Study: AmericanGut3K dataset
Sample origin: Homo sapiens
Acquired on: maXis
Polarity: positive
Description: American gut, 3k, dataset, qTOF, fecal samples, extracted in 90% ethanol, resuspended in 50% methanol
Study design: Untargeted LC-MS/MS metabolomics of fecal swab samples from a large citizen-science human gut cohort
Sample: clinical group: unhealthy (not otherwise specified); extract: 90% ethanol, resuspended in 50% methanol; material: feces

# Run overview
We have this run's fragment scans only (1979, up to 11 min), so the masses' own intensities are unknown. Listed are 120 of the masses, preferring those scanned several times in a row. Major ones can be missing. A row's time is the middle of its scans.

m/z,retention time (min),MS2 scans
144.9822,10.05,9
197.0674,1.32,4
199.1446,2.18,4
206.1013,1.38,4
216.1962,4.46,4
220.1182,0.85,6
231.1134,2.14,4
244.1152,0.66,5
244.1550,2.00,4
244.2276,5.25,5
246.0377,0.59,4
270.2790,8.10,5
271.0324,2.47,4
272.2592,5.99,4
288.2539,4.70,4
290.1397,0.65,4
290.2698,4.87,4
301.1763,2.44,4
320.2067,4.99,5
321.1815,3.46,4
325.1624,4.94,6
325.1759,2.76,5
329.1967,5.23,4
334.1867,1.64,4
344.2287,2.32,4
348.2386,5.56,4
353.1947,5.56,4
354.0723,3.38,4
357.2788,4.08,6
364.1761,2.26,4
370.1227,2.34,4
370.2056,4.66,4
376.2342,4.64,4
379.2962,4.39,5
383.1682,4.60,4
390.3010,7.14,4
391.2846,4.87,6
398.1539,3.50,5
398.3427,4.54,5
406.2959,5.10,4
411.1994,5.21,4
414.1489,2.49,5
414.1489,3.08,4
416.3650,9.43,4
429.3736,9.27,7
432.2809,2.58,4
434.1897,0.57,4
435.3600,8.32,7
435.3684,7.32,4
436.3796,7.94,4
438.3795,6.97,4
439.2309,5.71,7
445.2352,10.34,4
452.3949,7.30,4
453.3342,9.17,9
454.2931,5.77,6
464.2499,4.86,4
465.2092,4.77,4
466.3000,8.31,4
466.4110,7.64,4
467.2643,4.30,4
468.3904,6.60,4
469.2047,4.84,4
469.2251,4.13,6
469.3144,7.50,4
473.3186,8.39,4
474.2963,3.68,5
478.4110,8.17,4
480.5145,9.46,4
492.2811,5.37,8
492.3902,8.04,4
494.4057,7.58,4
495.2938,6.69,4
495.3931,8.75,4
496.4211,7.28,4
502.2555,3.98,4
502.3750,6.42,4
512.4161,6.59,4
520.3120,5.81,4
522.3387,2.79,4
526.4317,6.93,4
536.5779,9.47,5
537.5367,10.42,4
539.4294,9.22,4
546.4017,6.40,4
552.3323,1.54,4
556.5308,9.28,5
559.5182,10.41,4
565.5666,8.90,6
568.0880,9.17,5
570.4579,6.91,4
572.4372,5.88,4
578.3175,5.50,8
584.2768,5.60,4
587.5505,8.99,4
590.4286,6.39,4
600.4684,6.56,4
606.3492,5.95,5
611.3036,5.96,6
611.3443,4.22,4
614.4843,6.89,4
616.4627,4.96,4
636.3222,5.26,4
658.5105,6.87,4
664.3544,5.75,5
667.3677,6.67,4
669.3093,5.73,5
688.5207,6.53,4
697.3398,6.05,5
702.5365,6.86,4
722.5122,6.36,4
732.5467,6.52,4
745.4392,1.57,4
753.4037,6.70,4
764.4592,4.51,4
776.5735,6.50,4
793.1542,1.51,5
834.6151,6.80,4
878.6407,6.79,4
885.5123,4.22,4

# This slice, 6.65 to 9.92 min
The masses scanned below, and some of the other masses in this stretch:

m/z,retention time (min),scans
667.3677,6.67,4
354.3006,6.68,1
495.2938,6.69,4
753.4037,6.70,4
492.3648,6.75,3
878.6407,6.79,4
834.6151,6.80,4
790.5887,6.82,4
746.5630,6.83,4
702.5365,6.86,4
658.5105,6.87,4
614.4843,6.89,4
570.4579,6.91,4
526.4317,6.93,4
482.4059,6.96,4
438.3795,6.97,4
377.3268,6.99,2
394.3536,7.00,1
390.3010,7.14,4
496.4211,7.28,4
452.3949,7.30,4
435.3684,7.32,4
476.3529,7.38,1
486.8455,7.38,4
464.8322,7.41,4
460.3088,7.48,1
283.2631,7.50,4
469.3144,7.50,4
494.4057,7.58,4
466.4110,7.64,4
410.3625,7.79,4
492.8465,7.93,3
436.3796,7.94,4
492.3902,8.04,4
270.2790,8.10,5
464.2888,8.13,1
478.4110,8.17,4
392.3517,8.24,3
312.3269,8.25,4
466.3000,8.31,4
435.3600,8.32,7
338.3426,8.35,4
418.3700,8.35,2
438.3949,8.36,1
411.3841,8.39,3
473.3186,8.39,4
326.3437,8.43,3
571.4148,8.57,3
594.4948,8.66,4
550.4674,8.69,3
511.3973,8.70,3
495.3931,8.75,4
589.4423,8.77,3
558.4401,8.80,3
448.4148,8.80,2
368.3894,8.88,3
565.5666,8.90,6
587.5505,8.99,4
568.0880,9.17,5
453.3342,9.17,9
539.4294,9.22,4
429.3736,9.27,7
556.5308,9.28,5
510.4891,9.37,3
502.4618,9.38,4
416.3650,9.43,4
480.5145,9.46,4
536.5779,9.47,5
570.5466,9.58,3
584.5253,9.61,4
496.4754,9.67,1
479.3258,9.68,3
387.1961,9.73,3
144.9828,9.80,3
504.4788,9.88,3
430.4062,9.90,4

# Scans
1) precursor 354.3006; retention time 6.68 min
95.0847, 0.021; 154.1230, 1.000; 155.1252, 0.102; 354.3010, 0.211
Ion formula C21H40NO3+; adduct and structure open. (p = 0.97).
Assigned peaks:
154.1230: C9H16NO+
354.3010: C21H40NO3+ precursor

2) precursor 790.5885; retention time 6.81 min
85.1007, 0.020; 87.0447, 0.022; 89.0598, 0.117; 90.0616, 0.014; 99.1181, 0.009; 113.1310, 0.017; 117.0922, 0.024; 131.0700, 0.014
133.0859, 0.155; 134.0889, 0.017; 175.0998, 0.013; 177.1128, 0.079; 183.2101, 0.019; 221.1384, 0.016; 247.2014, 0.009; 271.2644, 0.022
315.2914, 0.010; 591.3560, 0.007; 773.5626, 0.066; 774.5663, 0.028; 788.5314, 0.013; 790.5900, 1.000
Likely formula C39H80O14 ([M+NH4]+, ion C39H84NO14+). (p = 0.91). Likely class: Organooxygen compounds.
Possible structures for C39H80O14 [M+NH4]+ (probability):
CCCCCCCCCCCCCOCCOCCOCCOCCOCCOCCOCCOCCOCCOCCOCCOCCOCCO (37%)
CC(C)CCCCCCCCCCOCCOCCOCCOCCOCCOCCOCCOCCOCCOCCOCCOCCOCCO (6%)
none of these (57%)
Assigned peaks:
85.1007: C6H13+
87.0447: C4H7O2+
89.0598: C4H9O2+
131.0700: C6H11O3+
177.1128: C8H17O4+
183.2101: C13H27+
221.1384: C10H21O5+
591.3560: C26H55O14+
773.5626: C39H81O14+ loss of NH3
790.5900: C39H84NO14+ precursor

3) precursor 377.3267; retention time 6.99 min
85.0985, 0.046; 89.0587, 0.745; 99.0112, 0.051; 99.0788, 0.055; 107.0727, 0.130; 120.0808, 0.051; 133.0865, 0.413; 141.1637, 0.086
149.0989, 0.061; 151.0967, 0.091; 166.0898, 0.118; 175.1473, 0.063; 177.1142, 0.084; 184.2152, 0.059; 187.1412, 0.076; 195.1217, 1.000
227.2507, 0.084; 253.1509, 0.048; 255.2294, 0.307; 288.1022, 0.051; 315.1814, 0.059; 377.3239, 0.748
[M+H]+ of C21H44O5; a weak lead is 2-[2-[2-(2-tridecoxyethoxy)ethoxy]ethoxy]ethanol, CCCCCCCCCCCCCOCCOCCOCCOCCO or something close to it. (p = 0.56). Likely class: Organooxygen compounds. This scan alone may not settle the call.
Assigned peaks:
141.1637: C10H21+
151.0967: C6H15O4+
175.1473: C13H19+
195.1217: C8H19O5+
377.3239: C21H45O5+ precursor

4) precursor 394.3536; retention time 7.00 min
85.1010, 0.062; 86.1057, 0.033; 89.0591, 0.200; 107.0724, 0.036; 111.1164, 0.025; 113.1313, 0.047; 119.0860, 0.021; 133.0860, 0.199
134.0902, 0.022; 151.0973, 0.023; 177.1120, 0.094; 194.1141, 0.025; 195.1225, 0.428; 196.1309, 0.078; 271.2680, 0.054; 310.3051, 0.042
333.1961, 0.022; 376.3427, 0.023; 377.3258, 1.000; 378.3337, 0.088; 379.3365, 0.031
Appears at about the same time as scan 3, and the two masses fit one molecule, C21H44O5, as [M+H]+ there and [M+NH4]+ here. That would make the ion C21H48NO5+.
Possible structures for C21H44O5 [M+NH4]+ (probability):
2-[2-[2-(2-tridecoxyethoxy)ethoxy]ethoxy]ethanol, CCCCCCCCCCCCCOCCOCCOCCOCCO (25%)
2-[2-[2-[2-(11-methyldodecoxy)ethoxy]ethoxy]ethoxy]ethanol, CC(C)CCCCCCCCCCOCCOCCOCCOCCO (3%)
none of these (72%)
Assigned peaks:
85.1010: C6H13+
113.1313: C8H17+
195.1225: C8H19O5+
377.3258: C21H45O5+ loss of NH3

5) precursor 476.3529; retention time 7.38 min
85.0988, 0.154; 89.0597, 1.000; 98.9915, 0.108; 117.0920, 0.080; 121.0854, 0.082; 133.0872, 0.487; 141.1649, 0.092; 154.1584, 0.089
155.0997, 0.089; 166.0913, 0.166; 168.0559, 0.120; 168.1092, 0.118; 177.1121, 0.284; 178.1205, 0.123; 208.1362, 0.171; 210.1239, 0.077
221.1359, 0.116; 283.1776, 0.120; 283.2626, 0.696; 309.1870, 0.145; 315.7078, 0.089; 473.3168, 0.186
By mass alone: 154.1584 C10H20N+, 121.0854 C5H13O3+, 89.0597 C4H9O2+. Often a marker: 89.0597 (polyethylene glycol unit); isomers are possible. Formula: undetermined. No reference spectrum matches.

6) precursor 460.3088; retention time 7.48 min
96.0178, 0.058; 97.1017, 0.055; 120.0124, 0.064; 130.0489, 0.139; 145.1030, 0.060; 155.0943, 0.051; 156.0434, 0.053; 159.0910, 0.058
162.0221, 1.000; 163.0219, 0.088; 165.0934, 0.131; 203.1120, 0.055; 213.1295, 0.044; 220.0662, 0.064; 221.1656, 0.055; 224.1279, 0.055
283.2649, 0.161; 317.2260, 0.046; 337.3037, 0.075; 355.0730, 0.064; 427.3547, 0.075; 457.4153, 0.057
By mass alone: 159.0910 C10H11N2+, 130.0489 C5H8NO3+, 97.1017 C7H13+. Formula: undetermined. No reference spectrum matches.

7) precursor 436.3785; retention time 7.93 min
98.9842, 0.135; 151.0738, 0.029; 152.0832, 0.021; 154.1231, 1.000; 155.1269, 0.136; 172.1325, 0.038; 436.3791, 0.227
Likely formula C27H49NO3 ([M+H]+, ion C27H50NO3+). (p = 0.98).
Assigned peaks:
154.1231: C9H16NO+
436.3791: C27H50NO3+ precursor

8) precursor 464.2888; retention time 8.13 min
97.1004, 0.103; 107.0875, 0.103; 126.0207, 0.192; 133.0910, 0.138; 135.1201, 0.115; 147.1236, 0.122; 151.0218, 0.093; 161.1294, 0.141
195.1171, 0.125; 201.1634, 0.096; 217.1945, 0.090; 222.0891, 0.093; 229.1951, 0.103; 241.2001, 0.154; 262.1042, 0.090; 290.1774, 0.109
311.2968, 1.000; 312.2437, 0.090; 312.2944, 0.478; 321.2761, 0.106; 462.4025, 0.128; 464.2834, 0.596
By mass alone: 147.1236 C5H15N4O+, 97.1004 C7H13+. Formula: undetermined. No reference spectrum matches.

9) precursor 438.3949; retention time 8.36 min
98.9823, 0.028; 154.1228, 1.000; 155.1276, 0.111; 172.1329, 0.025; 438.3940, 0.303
Likely formula C27H51NO3 ([M+H]+, ion C27H52NO3+). (p = 1.00).
Possible structures for C27H51NO3 [M+H]+ (probability):
CCCCCCCCCCCCCCCCCC(=O)NCC1(CC(=O)O)CCCCC1 (in silico) (23%)
none of these (77%)
Assigned peaks:
154.1228: C9H16NO+
438.3940: C27H52NO3+ precursor

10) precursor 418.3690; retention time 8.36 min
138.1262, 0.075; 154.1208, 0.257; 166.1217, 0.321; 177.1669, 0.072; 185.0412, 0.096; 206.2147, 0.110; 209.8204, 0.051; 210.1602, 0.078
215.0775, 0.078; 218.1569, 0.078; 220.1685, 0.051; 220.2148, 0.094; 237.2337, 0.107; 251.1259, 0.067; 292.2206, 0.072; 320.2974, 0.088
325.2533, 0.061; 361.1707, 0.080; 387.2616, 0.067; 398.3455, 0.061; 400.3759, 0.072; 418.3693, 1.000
Ion formula probably C27H48NO2+.

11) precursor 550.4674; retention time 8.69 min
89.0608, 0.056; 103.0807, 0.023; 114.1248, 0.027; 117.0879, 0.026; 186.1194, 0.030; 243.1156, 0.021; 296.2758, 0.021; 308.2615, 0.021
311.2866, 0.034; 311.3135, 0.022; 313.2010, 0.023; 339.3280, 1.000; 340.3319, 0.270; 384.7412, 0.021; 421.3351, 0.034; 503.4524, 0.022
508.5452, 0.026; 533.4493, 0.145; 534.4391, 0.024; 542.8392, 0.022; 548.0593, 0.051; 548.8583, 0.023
Likely formula C30H60O7 ([M+NH4]+, ion C30H64NO7+). Some main peaks are unassigned, so the spectrum may be mixed.

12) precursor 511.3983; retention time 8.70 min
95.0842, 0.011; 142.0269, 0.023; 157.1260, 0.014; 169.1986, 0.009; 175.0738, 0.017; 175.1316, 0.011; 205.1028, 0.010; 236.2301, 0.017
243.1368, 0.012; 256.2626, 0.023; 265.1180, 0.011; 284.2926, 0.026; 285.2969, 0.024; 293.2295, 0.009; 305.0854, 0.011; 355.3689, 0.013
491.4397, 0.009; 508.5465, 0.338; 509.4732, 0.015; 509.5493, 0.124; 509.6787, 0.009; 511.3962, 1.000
Ion formula probably C28H56NaO6+. This scan alone may not settle the call.

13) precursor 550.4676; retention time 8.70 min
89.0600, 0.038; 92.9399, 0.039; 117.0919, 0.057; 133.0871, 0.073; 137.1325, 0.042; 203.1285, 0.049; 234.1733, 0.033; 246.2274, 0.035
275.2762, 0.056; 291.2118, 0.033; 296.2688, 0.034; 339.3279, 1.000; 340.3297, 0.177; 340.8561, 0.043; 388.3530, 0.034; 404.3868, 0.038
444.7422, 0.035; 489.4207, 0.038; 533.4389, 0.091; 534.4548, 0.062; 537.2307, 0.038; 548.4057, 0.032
Ion formula probably C30H64NO7+. This scan alone may not settle the call. Some main peaks are unassigned, so the spectrum may be mixed.

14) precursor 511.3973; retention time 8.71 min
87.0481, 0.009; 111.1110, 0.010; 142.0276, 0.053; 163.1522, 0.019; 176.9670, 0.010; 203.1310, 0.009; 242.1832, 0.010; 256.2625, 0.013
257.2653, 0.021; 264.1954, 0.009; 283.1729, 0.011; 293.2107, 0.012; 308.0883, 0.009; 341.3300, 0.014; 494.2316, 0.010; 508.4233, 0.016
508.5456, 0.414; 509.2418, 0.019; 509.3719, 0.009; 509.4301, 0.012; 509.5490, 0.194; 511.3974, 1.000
Ion formula probably C28H56NaO6+. This scan alone may not settle the call.

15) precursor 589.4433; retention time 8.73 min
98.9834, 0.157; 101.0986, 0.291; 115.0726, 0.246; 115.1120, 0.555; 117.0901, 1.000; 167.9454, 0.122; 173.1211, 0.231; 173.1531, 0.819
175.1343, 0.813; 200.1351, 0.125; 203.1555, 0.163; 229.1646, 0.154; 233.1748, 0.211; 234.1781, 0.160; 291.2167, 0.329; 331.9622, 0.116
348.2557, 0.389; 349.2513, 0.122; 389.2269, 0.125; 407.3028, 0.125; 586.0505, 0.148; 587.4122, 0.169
Ion formula probably C36H61O6+. This scan alone may not settle the call.

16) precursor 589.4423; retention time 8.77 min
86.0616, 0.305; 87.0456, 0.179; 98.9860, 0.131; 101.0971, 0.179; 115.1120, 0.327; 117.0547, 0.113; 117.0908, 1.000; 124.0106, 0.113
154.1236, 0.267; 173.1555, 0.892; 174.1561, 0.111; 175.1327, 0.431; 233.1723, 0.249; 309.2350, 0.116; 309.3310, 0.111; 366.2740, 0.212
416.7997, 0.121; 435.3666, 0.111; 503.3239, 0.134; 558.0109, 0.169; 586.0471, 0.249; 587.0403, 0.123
Ion formula probably C36H61O6+. This scan alone may not settle the call. Some main peaks are unassigned, so the spectrum may be mixed.

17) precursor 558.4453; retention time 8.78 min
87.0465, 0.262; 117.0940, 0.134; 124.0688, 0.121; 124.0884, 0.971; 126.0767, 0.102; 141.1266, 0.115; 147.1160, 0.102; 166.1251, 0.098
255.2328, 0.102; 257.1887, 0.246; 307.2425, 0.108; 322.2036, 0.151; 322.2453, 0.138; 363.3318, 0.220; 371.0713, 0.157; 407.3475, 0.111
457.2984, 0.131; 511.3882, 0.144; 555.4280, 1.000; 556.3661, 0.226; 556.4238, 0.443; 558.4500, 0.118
By mass alone: 147.1160 C11H15+. Formula: undetermined. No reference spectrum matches.

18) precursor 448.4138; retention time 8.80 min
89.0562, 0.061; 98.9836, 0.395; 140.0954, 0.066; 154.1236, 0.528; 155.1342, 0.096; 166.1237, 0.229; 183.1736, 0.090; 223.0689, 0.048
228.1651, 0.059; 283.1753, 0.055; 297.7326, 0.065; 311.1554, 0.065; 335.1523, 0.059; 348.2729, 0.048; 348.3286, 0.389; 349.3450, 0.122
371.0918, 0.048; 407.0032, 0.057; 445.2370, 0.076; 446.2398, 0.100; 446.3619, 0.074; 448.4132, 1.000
Formula: undetermined. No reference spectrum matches.

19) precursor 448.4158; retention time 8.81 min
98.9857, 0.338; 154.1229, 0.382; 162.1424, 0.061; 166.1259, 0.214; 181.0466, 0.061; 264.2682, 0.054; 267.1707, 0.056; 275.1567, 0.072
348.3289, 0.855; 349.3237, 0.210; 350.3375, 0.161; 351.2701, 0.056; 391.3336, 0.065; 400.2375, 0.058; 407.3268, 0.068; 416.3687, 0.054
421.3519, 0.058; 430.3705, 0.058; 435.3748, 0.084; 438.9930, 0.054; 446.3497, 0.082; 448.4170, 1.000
Ion formula probably C29H54NO2+.

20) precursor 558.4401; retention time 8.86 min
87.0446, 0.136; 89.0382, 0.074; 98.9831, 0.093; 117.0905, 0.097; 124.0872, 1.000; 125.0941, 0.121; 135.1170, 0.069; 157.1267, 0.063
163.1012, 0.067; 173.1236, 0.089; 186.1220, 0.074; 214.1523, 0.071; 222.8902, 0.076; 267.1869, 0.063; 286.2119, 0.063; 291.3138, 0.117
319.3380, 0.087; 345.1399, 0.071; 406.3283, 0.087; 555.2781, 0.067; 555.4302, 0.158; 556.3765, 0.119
By mass alone: 135.1170 C10H15+, 89.0382 C7H5+, 87.0446 C4H7O2+. Formula: undetermined. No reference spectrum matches.

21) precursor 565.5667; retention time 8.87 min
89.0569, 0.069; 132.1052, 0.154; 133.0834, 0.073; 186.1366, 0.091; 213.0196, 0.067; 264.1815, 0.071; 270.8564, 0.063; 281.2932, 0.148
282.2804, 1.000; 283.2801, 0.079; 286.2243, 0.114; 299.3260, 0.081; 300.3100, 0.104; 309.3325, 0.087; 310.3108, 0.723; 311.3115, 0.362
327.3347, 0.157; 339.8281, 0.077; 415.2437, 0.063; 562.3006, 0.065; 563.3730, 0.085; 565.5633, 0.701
Ion formula probably C36H73N2O2+.

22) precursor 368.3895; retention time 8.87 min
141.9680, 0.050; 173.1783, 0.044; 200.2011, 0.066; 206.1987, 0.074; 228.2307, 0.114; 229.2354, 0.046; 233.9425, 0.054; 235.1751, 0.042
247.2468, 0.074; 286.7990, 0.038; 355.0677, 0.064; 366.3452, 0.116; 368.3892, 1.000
Ion formula C24H50NO+; adduct and structure open. This scan alone may not settle the call.

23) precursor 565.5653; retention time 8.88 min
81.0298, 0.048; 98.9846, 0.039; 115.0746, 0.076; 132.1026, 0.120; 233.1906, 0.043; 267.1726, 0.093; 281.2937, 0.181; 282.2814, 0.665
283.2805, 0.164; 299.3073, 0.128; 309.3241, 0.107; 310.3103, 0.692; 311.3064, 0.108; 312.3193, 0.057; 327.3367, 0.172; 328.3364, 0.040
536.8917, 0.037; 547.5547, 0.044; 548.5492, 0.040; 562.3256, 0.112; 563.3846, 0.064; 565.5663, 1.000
[M+H]+ of C36H72N2O2; probably N-[2-(hexadecanoylamino)ethyl]octadecanamide, CCCCCCCCCCCCCCCCCC(=O)NCCNC(=O)CCCCCCCCCCCCCCC or a near isomer. (p = 0.70).
Assigned peaks:
115.0746: C6H11O2+
132.1026: C6H14NO2+
233.1906: C16H25O+
281.2937: C18H37N2+
309.3241: C20H41N2+
310.3103: C20H40NO+
311.3064: C19H39N2O+
327.3367: C20H43N2O+
547.5547: C36H71N2O+ loss of H2O
565.5663: C36H73N2O2+ precursor

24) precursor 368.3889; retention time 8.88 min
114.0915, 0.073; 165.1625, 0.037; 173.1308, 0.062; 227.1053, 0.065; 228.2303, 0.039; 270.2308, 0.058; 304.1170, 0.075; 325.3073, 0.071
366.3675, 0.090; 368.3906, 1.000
Ion formula probably C24H50NO+. This scan alone may not settle the call.

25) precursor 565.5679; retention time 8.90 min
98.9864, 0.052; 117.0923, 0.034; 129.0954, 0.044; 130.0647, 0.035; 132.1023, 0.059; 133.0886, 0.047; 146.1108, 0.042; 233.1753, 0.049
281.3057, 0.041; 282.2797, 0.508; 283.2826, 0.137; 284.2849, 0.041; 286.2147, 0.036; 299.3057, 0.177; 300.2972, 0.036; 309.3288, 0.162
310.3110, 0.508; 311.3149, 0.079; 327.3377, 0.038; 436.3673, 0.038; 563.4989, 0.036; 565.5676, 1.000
[M+H]+ of C36H72N2O2; a weak lead is N-[2-(hexadecanoylamino)ethyl]octadecanamide, CCCCCCCCCCCCCCCCCC(=O)NCCNC(=O)CCCCCCCCCCCCCCC or something close to it. (p = 0.69).
Assigned peaks:
132.1023: C6H14NO2+
282.2797: C18H36NO+
299.3057: C18H39N2O+
310.3110: C20H40NO+
327.3377: C20H43N2O+
565.5676: C36H73N2O2+ precursor

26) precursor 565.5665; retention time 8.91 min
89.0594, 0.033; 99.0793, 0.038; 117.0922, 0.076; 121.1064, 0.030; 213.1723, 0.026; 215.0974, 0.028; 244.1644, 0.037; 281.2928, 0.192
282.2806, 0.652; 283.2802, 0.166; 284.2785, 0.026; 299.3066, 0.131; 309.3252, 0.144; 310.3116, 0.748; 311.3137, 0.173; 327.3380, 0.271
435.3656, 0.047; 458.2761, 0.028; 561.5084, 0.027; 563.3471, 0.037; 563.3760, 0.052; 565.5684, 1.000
[M+H]+ of C36H72N2O2; probably N-[2-(hexadecanoylamino)ethyl]octadecanamide, CCCCCCCCCCCCCCCCCC(=O)NCCNC(=O)CCCCCCCCCCCCCCC or a near isomer. This scan alone may not settle the call. (p = 0.74).
Assigned peaks:
99.0793: C6H11O+
281.2928: C18H37N2+
299.3066: C18H39N2O+
309.3252: C20H41N2+
310.3116: C20H40NO+
327.3380: C20H43N2O+
565.5684: C36H73N2O2+ precursor

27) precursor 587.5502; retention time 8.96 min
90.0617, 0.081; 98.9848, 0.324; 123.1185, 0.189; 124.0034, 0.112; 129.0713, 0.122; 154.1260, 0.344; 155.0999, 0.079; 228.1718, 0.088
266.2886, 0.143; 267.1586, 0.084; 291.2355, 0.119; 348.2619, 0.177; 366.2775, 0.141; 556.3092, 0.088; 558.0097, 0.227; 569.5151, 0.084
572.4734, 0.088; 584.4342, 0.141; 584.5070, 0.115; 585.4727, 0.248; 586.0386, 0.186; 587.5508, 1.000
Ion formula probably C36H72N2NaO2+. Another ion of the same compound would help confirm this. Some main peaks are unassigned, so the spectrum may be mixed.

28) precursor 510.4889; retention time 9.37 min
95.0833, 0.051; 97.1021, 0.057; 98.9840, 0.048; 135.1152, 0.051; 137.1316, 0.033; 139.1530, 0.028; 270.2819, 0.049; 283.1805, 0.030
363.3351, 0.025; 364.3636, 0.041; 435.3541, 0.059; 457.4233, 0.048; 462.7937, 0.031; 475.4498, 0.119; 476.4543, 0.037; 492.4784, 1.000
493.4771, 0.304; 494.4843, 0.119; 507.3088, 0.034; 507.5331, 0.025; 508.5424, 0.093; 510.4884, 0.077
Likely formula C32H63NO3 ([M+H]+, ion C32H64NO3+). (p = 0.92).
Assigned peaks:
475.4498: C32H59O2+ loss of H2O + NH3
492.4784: C32H62NO2+ loss of H2O
510.4884: C32H64NO3+ precursor

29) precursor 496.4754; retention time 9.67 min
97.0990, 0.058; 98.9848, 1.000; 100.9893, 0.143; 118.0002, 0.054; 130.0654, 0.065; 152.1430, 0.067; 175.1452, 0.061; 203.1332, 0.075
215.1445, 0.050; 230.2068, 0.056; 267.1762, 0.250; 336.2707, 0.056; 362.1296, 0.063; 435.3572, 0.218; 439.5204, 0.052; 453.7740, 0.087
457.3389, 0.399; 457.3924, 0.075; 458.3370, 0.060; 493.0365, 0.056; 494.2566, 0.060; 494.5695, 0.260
By mass alone: 152.1430 C10H18N+, 130.0654 C9H8N+. Formula: undetermined. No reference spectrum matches.

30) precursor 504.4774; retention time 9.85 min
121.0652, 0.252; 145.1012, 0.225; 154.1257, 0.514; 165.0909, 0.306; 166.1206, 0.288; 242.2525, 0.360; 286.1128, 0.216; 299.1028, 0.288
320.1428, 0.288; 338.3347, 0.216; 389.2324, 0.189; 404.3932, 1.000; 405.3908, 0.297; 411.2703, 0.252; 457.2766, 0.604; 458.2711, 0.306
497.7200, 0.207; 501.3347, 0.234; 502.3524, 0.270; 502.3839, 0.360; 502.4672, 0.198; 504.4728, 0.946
By mass alone: 145.1012 C11H13+, 121.0652 C8H9O+. Formula: undetermined. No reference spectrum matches.

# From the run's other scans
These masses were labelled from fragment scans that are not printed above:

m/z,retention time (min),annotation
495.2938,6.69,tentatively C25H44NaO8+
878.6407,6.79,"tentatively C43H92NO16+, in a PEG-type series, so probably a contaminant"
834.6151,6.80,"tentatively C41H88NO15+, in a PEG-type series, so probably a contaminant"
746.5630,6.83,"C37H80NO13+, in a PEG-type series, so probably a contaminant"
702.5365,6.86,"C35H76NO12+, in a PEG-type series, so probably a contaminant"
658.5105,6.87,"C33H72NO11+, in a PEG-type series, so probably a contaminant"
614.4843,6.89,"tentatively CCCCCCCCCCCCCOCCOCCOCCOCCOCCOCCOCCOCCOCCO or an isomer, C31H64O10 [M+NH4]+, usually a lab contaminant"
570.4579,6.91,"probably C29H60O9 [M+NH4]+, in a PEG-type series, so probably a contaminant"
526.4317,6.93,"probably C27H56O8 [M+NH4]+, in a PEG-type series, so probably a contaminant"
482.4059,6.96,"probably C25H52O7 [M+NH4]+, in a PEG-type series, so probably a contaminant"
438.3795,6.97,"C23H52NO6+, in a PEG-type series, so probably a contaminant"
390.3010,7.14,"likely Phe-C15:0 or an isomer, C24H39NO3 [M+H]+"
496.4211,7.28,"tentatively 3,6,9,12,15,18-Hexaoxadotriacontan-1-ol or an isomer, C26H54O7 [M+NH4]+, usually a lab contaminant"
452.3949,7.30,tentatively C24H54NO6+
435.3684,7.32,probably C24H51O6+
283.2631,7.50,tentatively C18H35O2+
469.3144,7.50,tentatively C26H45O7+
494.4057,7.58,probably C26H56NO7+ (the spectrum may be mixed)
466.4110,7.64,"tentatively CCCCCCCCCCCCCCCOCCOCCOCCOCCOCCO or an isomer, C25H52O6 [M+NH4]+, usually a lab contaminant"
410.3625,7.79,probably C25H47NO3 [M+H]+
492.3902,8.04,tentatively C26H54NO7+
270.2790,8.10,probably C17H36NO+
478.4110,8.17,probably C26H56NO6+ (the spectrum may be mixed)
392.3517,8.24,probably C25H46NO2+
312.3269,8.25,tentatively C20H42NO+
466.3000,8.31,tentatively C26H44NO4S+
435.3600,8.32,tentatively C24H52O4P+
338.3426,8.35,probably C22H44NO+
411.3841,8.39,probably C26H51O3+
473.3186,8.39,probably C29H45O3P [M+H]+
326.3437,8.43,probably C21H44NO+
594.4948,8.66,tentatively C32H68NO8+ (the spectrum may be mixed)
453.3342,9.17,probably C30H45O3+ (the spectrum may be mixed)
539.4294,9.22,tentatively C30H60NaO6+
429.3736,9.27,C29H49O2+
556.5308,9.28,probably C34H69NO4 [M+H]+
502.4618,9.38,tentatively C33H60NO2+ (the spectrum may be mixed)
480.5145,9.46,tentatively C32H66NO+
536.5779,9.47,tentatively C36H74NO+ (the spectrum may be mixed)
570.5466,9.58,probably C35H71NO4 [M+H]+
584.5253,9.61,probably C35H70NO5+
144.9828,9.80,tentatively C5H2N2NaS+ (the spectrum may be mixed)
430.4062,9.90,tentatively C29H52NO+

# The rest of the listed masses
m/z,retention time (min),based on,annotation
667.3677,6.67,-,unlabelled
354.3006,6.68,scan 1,C21H40NO3+
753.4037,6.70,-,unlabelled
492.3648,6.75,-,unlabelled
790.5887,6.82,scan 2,"probably C39H80O14 [M+NH4]+, in a PEG-type series, so probably a contaminant"
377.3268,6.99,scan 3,"tentatively 2-[2-[2-(2-tridecoxyethoxy)ethoxy]ethoxy]ethanol or an isomer, C21H44O5 [M+H]+, usually a lab contaminant"
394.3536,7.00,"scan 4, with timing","probably [M+NH4]+ of the molecule that gives 377.3268 (C21H44O5), usually a lab contaminant"
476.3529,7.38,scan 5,unlabelled
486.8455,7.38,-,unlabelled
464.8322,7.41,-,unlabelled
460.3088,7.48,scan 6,unlabelled
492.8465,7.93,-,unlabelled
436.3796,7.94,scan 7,probably C27H49NO3 [M+H]+
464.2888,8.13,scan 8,unlabelled
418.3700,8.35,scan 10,tentatively C27H48NO2+
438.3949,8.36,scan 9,probably C27H51NO3 [M+H]+
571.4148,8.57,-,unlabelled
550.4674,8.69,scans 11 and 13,probably C30H60O7 [M+NH4]+ (the spectrum may be mixed)
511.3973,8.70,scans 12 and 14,tentatively C28H56NaO6+
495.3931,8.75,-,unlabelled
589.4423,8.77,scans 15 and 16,tentatively C36H61O6+
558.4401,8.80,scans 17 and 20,unlabelled
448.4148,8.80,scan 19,tentatively C29H54NO2+
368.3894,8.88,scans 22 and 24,probably C24H50NO+
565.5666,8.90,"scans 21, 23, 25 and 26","likely N-[2-(hexadecanoylamino)ethyl]octadecanamide or an isomer, C36H72N2O2 [M+H]+, usually a lab contaminant"
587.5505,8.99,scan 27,tentatively C36H72N2NaO2+ (the spectrum may be mixed)
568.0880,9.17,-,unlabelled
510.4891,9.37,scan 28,probably C32H63NO3 [M+H]+
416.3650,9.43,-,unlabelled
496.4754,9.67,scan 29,unlabelled
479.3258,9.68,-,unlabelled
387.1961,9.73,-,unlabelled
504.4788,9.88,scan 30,unlabelled

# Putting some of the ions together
- At 6.99 min, 2 masses probably come from one molecule, tentatively 2-[2-[2-(2-tridecoxyethoxy)ethoxy]ethoxy]ethanol or an isomer (C21H44O5), usually a lab contaminant: 377.3268 [M+H]+ and 394.3536 [M+NH4]+.